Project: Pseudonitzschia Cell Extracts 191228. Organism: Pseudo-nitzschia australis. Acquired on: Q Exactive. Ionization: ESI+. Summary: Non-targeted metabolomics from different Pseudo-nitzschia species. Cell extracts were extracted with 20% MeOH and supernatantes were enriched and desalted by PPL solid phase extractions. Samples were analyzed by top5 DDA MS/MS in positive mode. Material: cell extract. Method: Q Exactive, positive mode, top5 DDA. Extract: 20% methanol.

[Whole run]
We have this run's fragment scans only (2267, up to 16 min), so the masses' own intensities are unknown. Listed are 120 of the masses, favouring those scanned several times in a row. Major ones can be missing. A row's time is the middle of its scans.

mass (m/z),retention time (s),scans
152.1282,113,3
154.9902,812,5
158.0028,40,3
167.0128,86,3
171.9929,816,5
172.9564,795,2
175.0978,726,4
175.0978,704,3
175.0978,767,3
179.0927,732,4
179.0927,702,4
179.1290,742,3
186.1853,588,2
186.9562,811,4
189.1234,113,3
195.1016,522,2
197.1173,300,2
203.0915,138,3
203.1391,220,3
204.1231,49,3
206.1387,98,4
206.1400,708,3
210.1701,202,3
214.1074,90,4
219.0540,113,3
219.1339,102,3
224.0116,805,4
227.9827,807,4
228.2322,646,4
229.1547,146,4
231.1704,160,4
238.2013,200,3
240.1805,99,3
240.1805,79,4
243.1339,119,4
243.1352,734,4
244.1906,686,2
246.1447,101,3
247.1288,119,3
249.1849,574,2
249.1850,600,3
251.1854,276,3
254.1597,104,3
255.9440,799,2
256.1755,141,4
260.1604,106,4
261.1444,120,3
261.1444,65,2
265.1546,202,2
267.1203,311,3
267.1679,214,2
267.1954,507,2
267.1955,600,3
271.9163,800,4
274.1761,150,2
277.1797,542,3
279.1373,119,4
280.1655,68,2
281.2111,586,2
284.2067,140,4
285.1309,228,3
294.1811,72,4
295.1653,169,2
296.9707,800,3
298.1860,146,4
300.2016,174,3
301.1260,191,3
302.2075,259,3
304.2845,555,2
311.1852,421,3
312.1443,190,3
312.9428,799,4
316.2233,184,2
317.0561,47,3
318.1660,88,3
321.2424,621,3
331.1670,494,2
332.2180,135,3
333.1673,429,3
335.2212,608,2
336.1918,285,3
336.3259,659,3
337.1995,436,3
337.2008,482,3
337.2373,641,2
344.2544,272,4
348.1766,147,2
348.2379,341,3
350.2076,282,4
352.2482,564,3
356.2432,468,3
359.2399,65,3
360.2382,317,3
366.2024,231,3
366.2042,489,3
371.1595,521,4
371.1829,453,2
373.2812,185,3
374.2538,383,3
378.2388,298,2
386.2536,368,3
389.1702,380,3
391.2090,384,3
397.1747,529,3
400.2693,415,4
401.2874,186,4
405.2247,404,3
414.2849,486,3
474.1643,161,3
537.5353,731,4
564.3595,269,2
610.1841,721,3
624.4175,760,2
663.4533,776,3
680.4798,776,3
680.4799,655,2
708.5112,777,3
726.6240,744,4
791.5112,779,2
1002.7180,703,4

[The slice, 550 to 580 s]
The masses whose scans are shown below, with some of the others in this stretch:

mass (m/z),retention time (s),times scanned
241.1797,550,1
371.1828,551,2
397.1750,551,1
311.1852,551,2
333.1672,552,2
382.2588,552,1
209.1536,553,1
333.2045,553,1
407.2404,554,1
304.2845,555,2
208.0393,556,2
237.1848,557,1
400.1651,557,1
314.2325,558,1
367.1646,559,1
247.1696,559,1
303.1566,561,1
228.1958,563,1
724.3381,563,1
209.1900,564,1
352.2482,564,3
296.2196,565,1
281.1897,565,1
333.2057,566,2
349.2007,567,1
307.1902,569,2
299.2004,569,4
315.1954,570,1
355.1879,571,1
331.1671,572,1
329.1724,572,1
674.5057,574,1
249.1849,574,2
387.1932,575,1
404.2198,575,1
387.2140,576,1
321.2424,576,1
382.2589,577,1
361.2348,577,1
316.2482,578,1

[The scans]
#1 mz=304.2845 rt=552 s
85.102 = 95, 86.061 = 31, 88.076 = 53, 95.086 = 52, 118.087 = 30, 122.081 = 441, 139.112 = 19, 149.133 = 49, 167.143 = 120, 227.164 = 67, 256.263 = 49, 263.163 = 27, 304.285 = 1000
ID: The ion is C17H38NO3+.
Fragment ions:
  85.102 C6H13+
  86.061 C4H8NO+
  88.076 C4H10NO+
  95.086 C7H11+
  118.087 C5H12NO2+
  122.081 C4H12NO3+
  139.112 C9H15O+
  149.133 C11H17+
  167.143 C11H19O+
  256.263 C16H34NO+ (loss of CH4O2)
  304.285 precursor

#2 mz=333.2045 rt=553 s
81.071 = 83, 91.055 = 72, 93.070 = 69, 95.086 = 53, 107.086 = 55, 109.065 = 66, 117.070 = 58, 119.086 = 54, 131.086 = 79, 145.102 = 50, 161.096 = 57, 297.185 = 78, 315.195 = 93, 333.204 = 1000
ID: Precursor loses H2O to 315.195, 2 H2O to 297.185. Small ions: 145.102 C11H13+, 131.086 C10H11+, 119.086 C9H11+, 117.070 C9H9+, 109.065 C7H9O+, 107.086 C8H11+, 95.086 C7H11+, 93.070 C7H9+, 91.055 C7H7+, 81.071 C6H9+. Often a marker: 91.055 (benzyl or tropylium); isomers are possible.

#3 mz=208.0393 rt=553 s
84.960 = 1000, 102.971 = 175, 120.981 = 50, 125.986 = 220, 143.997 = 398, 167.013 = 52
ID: Probably not a sample metabolite as such: calcium adduct ion, CaC7H10N3O2+.

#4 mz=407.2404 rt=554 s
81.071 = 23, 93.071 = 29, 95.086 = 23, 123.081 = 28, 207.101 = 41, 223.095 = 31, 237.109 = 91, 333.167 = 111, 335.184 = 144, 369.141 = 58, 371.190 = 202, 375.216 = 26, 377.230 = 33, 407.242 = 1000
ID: Ion formula probably C21H36NaO6+.
Fragment ions:
  81.071 C6H9+
  93.071 C7H9+
  95.086 C7H11+
  123.081 C8H11O+
  223.095 C10H16NaO4+
  333.167 C17H26NaO5+ (loss of C4H10O)
  335.184 C17H28NaO5+ (loss of C4H8O)
  375.216 C20H32NaO5+ (loss of CH4O)
  377.230 C20H34NaO5+ (loss of CH2O)
  407.242 precursor
Candidates for C21H36O6 [M+Na]+, with the chance of each:
  trimethyl 1,3,5-tripropylcyclohexane-1,3,5-tricarboxylate, CCCC1(C(=O)OC)CC(CCC)(C(=O)OC)CC(CCC)(C(=O)OC)C1: 18%
  something else: 82%

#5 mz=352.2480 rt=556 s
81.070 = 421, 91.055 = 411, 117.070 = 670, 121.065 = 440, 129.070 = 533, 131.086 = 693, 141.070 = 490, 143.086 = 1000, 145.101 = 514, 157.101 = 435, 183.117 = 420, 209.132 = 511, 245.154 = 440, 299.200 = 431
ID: Likely formula C20H30O4 ([M+NH4]+, ion C20H34NO4+).
Fragment ions:
  81.070 C6H9+
  91.055 C7H7+
  117.070 C9H9+
  121.065 C8H9O+
  129.070 C10H9+
  131.086 C10H11+
  141.070 C11H9+
  143.086 C11H11+
  145.101 C11H13+
  157.101 C12H13+
  183.117 C14H15+
  299.200 C20H27O2+ (loss of 2 H2O + NH3)

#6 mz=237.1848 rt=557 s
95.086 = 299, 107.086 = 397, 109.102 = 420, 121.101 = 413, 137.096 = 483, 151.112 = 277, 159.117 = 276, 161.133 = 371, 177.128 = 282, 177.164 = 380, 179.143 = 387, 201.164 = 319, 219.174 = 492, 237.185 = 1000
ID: The ion is C15H25O2+.
Fragment ions:
  95.086 C7H11+
  107.086 C8H11+
  109.102 C8H13+
  121.101 C9H13+
  137.096 C9H13O+
  151.112 C10H15O+ (loss of C5H10O)
  159.117 C12H15+
  161.133 C12H17+ (loss of C3H8O2)
  177.128 C12H17O+ (loss of C3H8O)
  177.164 C13H21+ (loss of C2H4O2)
  179.143 C12H19O+ (loss of C3H6O)
  201.164 C15H21+ (loss of 2 H2O)
  219.174 C15H23O+ (loss of H2O)
  237.185 precursor

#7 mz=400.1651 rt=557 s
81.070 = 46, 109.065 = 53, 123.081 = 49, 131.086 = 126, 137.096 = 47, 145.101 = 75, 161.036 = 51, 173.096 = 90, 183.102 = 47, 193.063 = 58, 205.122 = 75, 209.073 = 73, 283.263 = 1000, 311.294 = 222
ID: Small ions: 145.101 C11H13+, 131.086 C10H11+, 109.065 C7H9O+.

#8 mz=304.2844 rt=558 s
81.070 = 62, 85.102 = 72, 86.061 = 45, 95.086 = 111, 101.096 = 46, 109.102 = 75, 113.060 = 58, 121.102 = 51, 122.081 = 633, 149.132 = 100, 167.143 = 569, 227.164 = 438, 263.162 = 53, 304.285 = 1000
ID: Ion formula probably C17H38NO3+.
Fragment ions:
  81.070 C6H9+
  85.102 C6H13+
  86.061 C4H8NO+
  95.086 C7H11+
  101.096 C6H13O+
  109.102 C8H13+
  113.060 C6H9O2+
  121.102 C9H13+
  122.081 C4H12NO3+
  149.132 C11H17+
  167.143 C11H19O+
  304.285 precursor

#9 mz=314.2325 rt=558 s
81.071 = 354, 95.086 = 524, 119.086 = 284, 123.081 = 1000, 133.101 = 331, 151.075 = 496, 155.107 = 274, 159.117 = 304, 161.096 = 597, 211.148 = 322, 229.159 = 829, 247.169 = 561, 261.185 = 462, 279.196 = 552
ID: Likely formula C17H28O4 ([M+NH4]+, ion C17H32NO4+).
Fragment ions:
  81.071 C6H9+
  95.086 C7H11+
  119.086 C9H11+
  123.081 C8H11O+
  133.101 C10H13+
  151.075 C9H11O2+
  155.107 C9H15O2+
  159.117 C12H15+
  161.096 C11H13O+
  211.148 C16H19+
  229.159 C16H21O+
  247.169 C16H23O2+
  261.185 C17H25O2+ (loss of 2 H2O + NH3)
  279.196 C17H27O3+ (loss of H2O + NH3)

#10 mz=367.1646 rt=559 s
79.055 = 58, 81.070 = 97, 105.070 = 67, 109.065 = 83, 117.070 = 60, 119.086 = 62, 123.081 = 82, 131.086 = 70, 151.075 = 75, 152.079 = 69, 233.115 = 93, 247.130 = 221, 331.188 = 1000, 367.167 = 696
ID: Ion formula probably C18H29ClNaO4+.
Fragment ions:
  79.055 C6H7+
  81.070 C6H9+
  105.070 C8H9+
  109.065 C7H9O+
  117.070 C9H9+
  119.086 C9H11+
  123.081 C8H11O+
  131.086 C10H11+
  151.075 C9H11O2+
  233.115 C12H18NaO3+
  247.130 C13H20NaO3+
  331.188 C18H28NaO4+ (loss of HCl)
  367.167 precursor

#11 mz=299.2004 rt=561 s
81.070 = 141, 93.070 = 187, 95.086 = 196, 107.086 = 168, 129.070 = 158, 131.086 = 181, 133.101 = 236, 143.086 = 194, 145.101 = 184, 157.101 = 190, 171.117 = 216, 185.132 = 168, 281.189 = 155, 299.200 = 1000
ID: The ion is C20H27O2+.
Fragment ions:
  81.070 C6H9+
  93.070 C7H9+
  95.086 C7H11+
  107.086 C8H11+
  129.070 C10H9+
  131.086 C10H11+
  133.101 C10H13+
  143.086 C11H11+
  145.101 C11H13+
  157.101 C12H13+
  171.117 C13H15+
  185.132 C14H17+
  299.200 precursor

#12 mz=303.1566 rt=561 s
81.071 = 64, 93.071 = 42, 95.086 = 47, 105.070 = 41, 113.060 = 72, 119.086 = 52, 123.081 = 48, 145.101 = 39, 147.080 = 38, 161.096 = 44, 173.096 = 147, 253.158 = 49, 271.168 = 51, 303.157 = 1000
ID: Ion formula probably C16H24NaO4+.
Fragment ions:
  81.071 C6H9+
  93.071 C7H9+
  95.086 C7H11+
  105.070 C8H9+
  113.060 C6H9O2+
  119.086 C9H11+
  123.081 C8H11O+
  145.101 C11H13+
  147.080 C10H11O+
  161.096 C11H13O+
  173.096 C12H13O+
  303.157 precursor

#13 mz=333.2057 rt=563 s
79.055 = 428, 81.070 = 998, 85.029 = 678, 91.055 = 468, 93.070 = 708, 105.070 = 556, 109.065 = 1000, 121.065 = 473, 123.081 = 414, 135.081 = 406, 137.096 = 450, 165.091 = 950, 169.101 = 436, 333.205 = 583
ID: The ion is C20H29O4+.
Fragment ions:
  79.055 C6H7+
  81.070 C6H9+
  85.029 C4H5O2+
  91.055 C7H7+
  93.070 C7H9+
  105.070 C8H9+
  109.065 C7H9O+
  121.065 C8H9O+
  123.081 C8H11O+
  135.081 C9H11O+
  137.096 C9H13O+
  165.091 C10H13O2+
  169.101 C13H13+
  333.205 precursor

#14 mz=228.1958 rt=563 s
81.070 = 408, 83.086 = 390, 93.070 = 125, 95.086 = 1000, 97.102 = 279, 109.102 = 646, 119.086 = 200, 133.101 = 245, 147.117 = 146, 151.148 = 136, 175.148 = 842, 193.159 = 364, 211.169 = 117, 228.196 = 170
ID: The ion is C13H26NO2+. Likely class: Fatty Acyls.
Fragment ions:
  81.070 C6H9+
  83.086 C6H11+
  93.070 C7H9+
  95.086 C7H11+
  97.102 C7H13+
  109.102 C8H13+
  119.086 C9H11+
  133.101 C10H13+
  147.117 C11H15+
  151.148 C11H19+ (loss of C2H7NO2)
  175.148 C13H19+ (loss of 2 H2O + NH3)
  193.159 C13H21O+ (loss of H2O + NH3)
  211.169 C13H23O2+ (loss of NH3)
  228.196 precursor

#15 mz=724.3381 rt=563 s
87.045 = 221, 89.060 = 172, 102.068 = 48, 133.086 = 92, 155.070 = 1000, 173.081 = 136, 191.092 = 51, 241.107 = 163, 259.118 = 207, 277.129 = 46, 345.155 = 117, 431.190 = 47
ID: Likely formula C32H50O17 ([M+NH4]+, ion C32H54NO17+). Likely class: Carboxylic acids and derivatives.
Fragment ions:
  87.045 C4H7O2+
  89.060 C4H9O2+
  133.086 C6H13O3+
  155.070 C8H11O3+
  173.081 C8H13O4+
  191.092 C8H15O5+
  241.107 C12H17O5+
  259.118 C12H19O6+
  277.129 C12H21O7+
  345.155 C16H25O8+
Candidates for C32H50O17 [M+NH4]+, with the chance of each:
  CC(O)CC(=O)OC(C)CC(=O)OC(C)CC(=O)OC(C)CC(=O)OC(C)CC(=O)OC(C)CC(=O)OC(C)CC(=O)OC(C)CC(=O)O (in silico): 24%
  something else: 76%

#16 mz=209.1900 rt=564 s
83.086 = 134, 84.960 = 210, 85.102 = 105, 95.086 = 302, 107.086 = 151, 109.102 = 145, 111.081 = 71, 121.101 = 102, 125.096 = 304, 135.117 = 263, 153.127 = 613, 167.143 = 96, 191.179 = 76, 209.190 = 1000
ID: The ion is C14H25O+.
Fragment ions:
  83.086 C6H11+
  85.102 C6H13+
  95.086 C7H11+
  107.086 C8H11+
  109.102 C8H13+
  111.081 C7H11O+ (loss of C7H14)
  121.101 C9H13+ (loss of C5H12O)
  125.096 C8H13O+ (loss of C6H12)
  135.117 C10H15+ (loss of C4H10O)
  153.127 C10H17O+ (loss of C4H8)
  167.143 C11H19O+ (loss of C3H6)
  191.179 C14H23+ (loss of H2O)
  209.190 precursor

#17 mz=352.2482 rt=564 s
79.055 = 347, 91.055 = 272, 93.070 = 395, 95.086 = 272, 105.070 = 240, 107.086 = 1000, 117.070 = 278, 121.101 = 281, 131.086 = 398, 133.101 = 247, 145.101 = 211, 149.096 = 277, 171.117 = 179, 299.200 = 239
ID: Tentatively the lipid FA 20:5;O2 (C20H30O4, [M+NH4]+).
Fragment ions:
  79.055 C6H7+
  91.055 C7H7+
  93.070 C7H9+
  95.086 C7H11+
  105.070 C8H9+
  107.086 C8H11+
  117.070 C9H9+
  121.101 C9H13+
  131.086 C10H11+
  133.101 C10H13+
  145.101 C11H13+
  149.096 C10H13O+
  171.117 C13H15+
  299.200 C20H27O2+ (loss of 2 H2O + NH3)

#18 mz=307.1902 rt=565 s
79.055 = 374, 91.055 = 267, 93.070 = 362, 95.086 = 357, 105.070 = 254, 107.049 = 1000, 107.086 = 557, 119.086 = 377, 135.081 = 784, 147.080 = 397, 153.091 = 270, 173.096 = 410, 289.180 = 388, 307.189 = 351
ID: Tentatively the lipid FA 18:5;O2 (C18H26O4, [M+H]+).
Fragment ions:
  79.055 C6H7+
  91.055 C7H7+
  93.070 C7H9+
  95.086 C7H11+
  105.070 C8H9+
  107.049 C7H7O+
  107.086 C8H11+
  119.086 C9H11+
  135.081 C9H11O+
  147.080 C10H11O+
  153.091 C9H13O2+
  173.096 C12H13O+
  289.180 C18H25O3+ (loss of H2O)
  307.189 precursor

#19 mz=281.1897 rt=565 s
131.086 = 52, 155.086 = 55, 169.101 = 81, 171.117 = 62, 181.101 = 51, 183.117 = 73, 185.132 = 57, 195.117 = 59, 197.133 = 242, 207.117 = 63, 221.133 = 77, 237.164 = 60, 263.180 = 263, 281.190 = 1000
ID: The ion is C20H25O+.
Fragment ions:
  131.086 C10H11+
  155.086 C12H11+
  169.101 C13H13+
  171.117 C13H15+
  181.101 C14H13+
  183.117 C14H15+ (loss of C6H10O)
  185.132 C14H17+ (loss of C6H8O)
  195.117 C15H15+ (loss of C5H10O)
  197.133 C15H17+ (loss of C5H8O)
  207.117 C16H15+ (loss of C4H10O)
  221.133 C17H17+ (loss of C3H8O)
  237.164 C18H21+ (loss of C2H4O)
  263.180 C20H23+ (loss of H2O)
  281.190 precursor

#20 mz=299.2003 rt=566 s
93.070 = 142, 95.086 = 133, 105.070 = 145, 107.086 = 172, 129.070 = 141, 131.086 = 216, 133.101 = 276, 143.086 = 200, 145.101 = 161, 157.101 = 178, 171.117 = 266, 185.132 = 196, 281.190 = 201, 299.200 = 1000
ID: The ion is C20H27O2+.
Fragment ions:
  93.070 C7H9+
  95.086 C7H11+
  105.070 C8H9+
  107.086 C8H11+
  129.070 C10H9+
  131.086 C10H11+
  133.101 C10H13+
  143.086 C11H11+
  145.101 C11H13+
  157.101 C12H13+
  171.117 C13H15+
  185.132 C14H17+
  281.190 C20H25O+ (loss of H2O)
  299.200 precursor

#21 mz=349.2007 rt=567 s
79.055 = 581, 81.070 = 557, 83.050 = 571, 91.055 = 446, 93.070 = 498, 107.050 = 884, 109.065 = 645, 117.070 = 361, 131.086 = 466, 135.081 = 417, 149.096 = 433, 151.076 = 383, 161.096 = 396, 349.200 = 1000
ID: Likely formula C20H28O5 ([M+H]+, ion C20H29O5+).
Fragment ions:
  79.055 C6H7+
  81.070 C6H9+
  83.050 C5H7O+
  91.055 C7H7+
  93.070 C7H9+
  107.050 C7H7O+
  109.065 C7H9O+
  117.070 C9H9+
  131.086 C10H11+
  135.081 C9H11O+
  149.096 C10H13O+
  151.076 C9H11O2+
  161.096 C11H13O+
  349.200 precursor

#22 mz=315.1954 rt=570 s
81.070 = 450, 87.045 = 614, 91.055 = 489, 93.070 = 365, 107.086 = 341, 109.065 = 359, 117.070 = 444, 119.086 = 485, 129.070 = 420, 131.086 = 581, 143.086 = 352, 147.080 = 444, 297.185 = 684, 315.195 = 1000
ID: The ion is C20H27O3+.
Fragment ions:
  81.070 C6H9+
  87.045 C4H7O2+
  91.055 C7H7+
  93.070 C7H9+
  107.086 C8H11+
  109.065 C7H9O+
  117.070 C9H9+
  119.086 C9H11+
  129.070 C10H9+
  131.086 C10H11+
  143.086 C11H11+
  147.080 C10H11O+
  297.185 C20H25O2+ (loss of H2O)
  315.195 precursor

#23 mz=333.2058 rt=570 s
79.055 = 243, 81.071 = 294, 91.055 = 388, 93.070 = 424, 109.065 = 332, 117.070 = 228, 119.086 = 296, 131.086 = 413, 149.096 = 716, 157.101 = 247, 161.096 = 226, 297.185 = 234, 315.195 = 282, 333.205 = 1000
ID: The ion is C20H29O4+.
Fragment ions:
  79.055 C6H7+
  81.071 C6H9+
  91.055 C7H7+
  93.070 C7H9+
  109.065 C7H9O+
  117.070 C9H9+
  119.086 C9H11+
  131.086 C10H11+
  149.096 C10H13O+
  157.101 C12H13+
  161.096 C11H13O+
  297.185 C20H25O2+ (loss of 2 H2O)
  315.195 C20H27O3+ (loss of H2O)
  333.205 precursor

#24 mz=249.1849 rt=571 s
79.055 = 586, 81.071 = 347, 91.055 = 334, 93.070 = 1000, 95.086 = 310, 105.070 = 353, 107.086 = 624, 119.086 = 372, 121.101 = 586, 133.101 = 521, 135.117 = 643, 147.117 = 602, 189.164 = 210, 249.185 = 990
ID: The ion is C16H25O2+.
Fragment ions:
  79.055 C6H7+
  81.071 C6H9+
  91.055 C7H7+
  93.070 C7H9+
  95.086 C7H11+
  105.070 C8H9+
  107.086 C8H11+
  119.086 C9H11+
  121.101 C9H13+
  133.101 C10H13+
  135.117 C10H15+
  147.117 C11H15+
  189.164 C14H21+ (loss of C2H4O2)
  249.185 precursor

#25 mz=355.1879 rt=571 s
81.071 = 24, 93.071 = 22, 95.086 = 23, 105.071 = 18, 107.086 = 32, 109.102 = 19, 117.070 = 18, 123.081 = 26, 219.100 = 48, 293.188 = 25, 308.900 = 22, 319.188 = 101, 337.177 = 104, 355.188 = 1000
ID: Likely formula C20H28O4 ([M+Na]+, ion C20H28NaO4+).
Fragment ions:
  81.071 C6H9+
  93.071 C7H9+
  95.086 C7H11+
  105.071 C8H9+
  107.086 C8H11+
  109.102 C8H13+
  117.070 C9H9+
  123.081 C8H11O+
  219.100 C11H16NaO3+
  293.188 C19H26NaO+ (loss of CH2O3)
  337.177 C20H26NaO3+ (loss of H2O)
  355.188 precursor

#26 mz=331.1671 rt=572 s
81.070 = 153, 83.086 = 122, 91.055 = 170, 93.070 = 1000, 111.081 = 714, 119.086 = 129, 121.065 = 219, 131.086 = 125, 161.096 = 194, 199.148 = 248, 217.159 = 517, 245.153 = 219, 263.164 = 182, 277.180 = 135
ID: Candidate ion formulas, none certain: C16H28O5P+ 0.44. Small ions: 161.096 C11H13O+, 131.086 C10H11+, 121.065 C8H9O+, 119.086 C9H11+, 111.081 C7H11O+, 93.070 C7H9+, 91.055 C7H7+, 83.086 C6H11+, 81.070 C6H9+. Often a marker: 91.055 (benzyl or tropylium); isomers are possible.

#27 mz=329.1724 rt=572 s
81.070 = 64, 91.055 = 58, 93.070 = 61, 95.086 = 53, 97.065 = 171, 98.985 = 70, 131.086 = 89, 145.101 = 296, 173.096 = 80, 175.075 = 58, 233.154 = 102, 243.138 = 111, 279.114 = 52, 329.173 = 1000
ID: Ion formula probably C18H26NaO4+.
Fragment ions:
  81.070 C6H9+
  91.055 C7H7+
  93.070 C7H9+
  95.086 C7H11+
  97.065 C6H9O+
  131.086 C10H11+
  145.101 C11H13+
  173.096 C12H13O+
  175.075 C11H11O2+
  233.154 C15H21O2+ (loss of C3H5NaO2)
  243.138 C16H19O2+
  329.173 precursor

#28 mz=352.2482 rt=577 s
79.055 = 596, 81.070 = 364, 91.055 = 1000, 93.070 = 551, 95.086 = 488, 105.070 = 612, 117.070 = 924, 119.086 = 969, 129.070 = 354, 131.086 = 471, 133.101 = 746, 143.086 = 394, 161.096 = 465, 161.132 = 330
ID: Likely formula C20H30O4 ([M+NH4]+, ion C20H34NO4+).
Fragment ions:
  79.055 C6H7+
  81.070 C6H9+
  91.055 C7H7+
  93.070 C7H9+
  95.086 C7H11+
  105.070 C8H9+
  117.070 C9H9+
  119.086 C9H11+
  129.070 C10H9+
  131.086 C10H11+
  133.101 C10H13+
  143.086 C11H11+
  161.096 C11H13O+
  161.132 C12H17+

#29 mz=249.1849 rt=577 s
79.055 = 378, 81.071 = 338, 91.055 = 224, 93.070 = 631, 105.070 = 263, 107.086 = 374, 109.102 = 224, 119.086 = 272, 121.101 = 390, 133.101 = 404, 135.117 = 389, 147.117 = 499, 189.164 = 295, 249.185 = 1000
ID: The ion is C16H25O2+.
Fragment ions:
  79.055 C6H7+
  81.071 C6H9+
  91.055 C7H7+
  93.070 C7H9+
  105.070 C8H9+
  107.086 C8H11+
  109.102 C8H13+
  119.086 C9H11+
  121.101 C9H13+
  133.101 C10H13+
  135.117 C10H15+
  147.117 C11H15+
  189.164 C14H21+ (loss of C2H4O2)
  249.185 precursor

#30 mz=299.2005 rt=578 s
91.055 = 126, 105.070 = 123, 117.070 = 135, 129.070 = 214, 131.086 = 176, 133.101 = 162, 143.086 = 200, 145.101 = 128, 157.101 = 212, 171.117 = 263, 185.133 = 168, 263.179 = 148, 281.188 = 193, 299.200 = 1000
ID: The ion is C20H27O2+.
Fragment ions:
  91.055 C7H7+
  105.070 C8H9+
  117.070 C9H9+
  129.070 C10H9+
  131.086 C10H11+
  133.101 C10H13+
  143.086 C11H11+
  145.101 C11H13+
  157.101 C12H13+
  171.117 C13H15+
  185.133 C14H17+
  263.179 C20H23+ (loss of 2 H2O)
  299.200 precursor

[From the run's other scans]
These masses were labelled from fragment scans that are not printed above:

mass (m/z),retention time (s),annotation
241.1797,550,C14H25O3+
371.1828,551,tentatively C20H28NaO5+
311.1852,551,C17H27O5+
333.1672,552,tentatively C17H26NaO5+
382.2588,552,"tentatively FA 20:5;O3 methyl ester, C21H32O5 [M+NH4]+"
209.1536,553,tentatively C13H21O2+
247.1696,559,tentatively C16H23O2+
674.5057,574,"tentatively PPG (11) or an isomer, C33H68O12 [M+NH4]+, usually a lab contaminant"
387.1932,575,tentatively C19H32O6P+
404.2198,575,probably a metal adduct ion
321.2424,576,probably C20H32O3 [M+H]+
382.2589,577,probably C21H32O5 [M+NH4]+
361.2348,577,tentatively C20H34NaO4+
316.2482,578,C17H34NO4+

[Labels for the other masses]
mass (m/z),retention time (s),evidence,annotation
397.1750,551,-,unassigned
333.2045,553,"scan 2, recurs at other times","unassigned (perhaps background, or a peak's tail)"
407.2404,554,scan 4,tentatively C21H36NaO6+
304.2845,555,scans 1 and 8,C17H38NO3+
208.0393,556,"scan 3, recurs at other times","probably a calcium adduct ion (perhaps background, or a peak's tail)"
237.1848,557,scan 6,C15H25O2+
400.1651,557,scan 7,unassigned
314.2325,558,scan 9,probably C17H28O4 [M+NH4]+
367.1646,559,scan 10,tentatively C18H29ClNaO4+
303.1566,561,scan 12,tentatively C16H24NaO4+
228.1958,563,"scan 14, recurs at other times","C13H26NO2+ (perhaps background, or a peak's tail)"
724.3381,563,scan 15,probably C32H50O17 [M+NH4]+
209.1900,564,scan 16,C14H25O+
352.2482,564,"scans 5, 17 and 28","tentatively FA 20:5;O2, C20H30O4 [M+NH4]+"
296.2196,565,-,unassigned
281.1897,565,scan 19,C20H25O+
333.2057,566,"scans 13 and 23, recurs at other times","C20H29O4+ (perhaps background, or a peak's tail)"
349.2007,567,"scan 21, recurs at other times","probably C20H28O5 [M+H]+ (perhaps background, or a peak's tail)"
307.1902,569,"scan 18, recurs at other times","tentatively FA 18:5;O2, C18H26O4 [M+H]+ (perhaps background, or a peak's tail)"
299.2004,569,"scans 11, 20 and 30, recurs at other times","C20H27O2+ (perhaps background, or a peak's tail)"
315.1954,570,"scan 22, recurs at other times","C20H27O3+ (perhaps background, or a peak's tail)"
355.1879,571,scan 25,probably C20H28O4 [M+Na]+
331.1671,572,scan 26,unassigned
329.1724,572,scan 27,tentatively C18H26NaO4+
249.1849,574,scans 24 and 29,C16H25O2+
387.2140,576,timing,probably [M+Na]+ of the molecule that gives 382.2589 (C21H32O5)

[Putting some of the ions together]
- At 577 s, 2 masses probably come from one molecule, C21H32O5: 382.2589 [M+NH4]+ and 387.2140 [M+Na]+.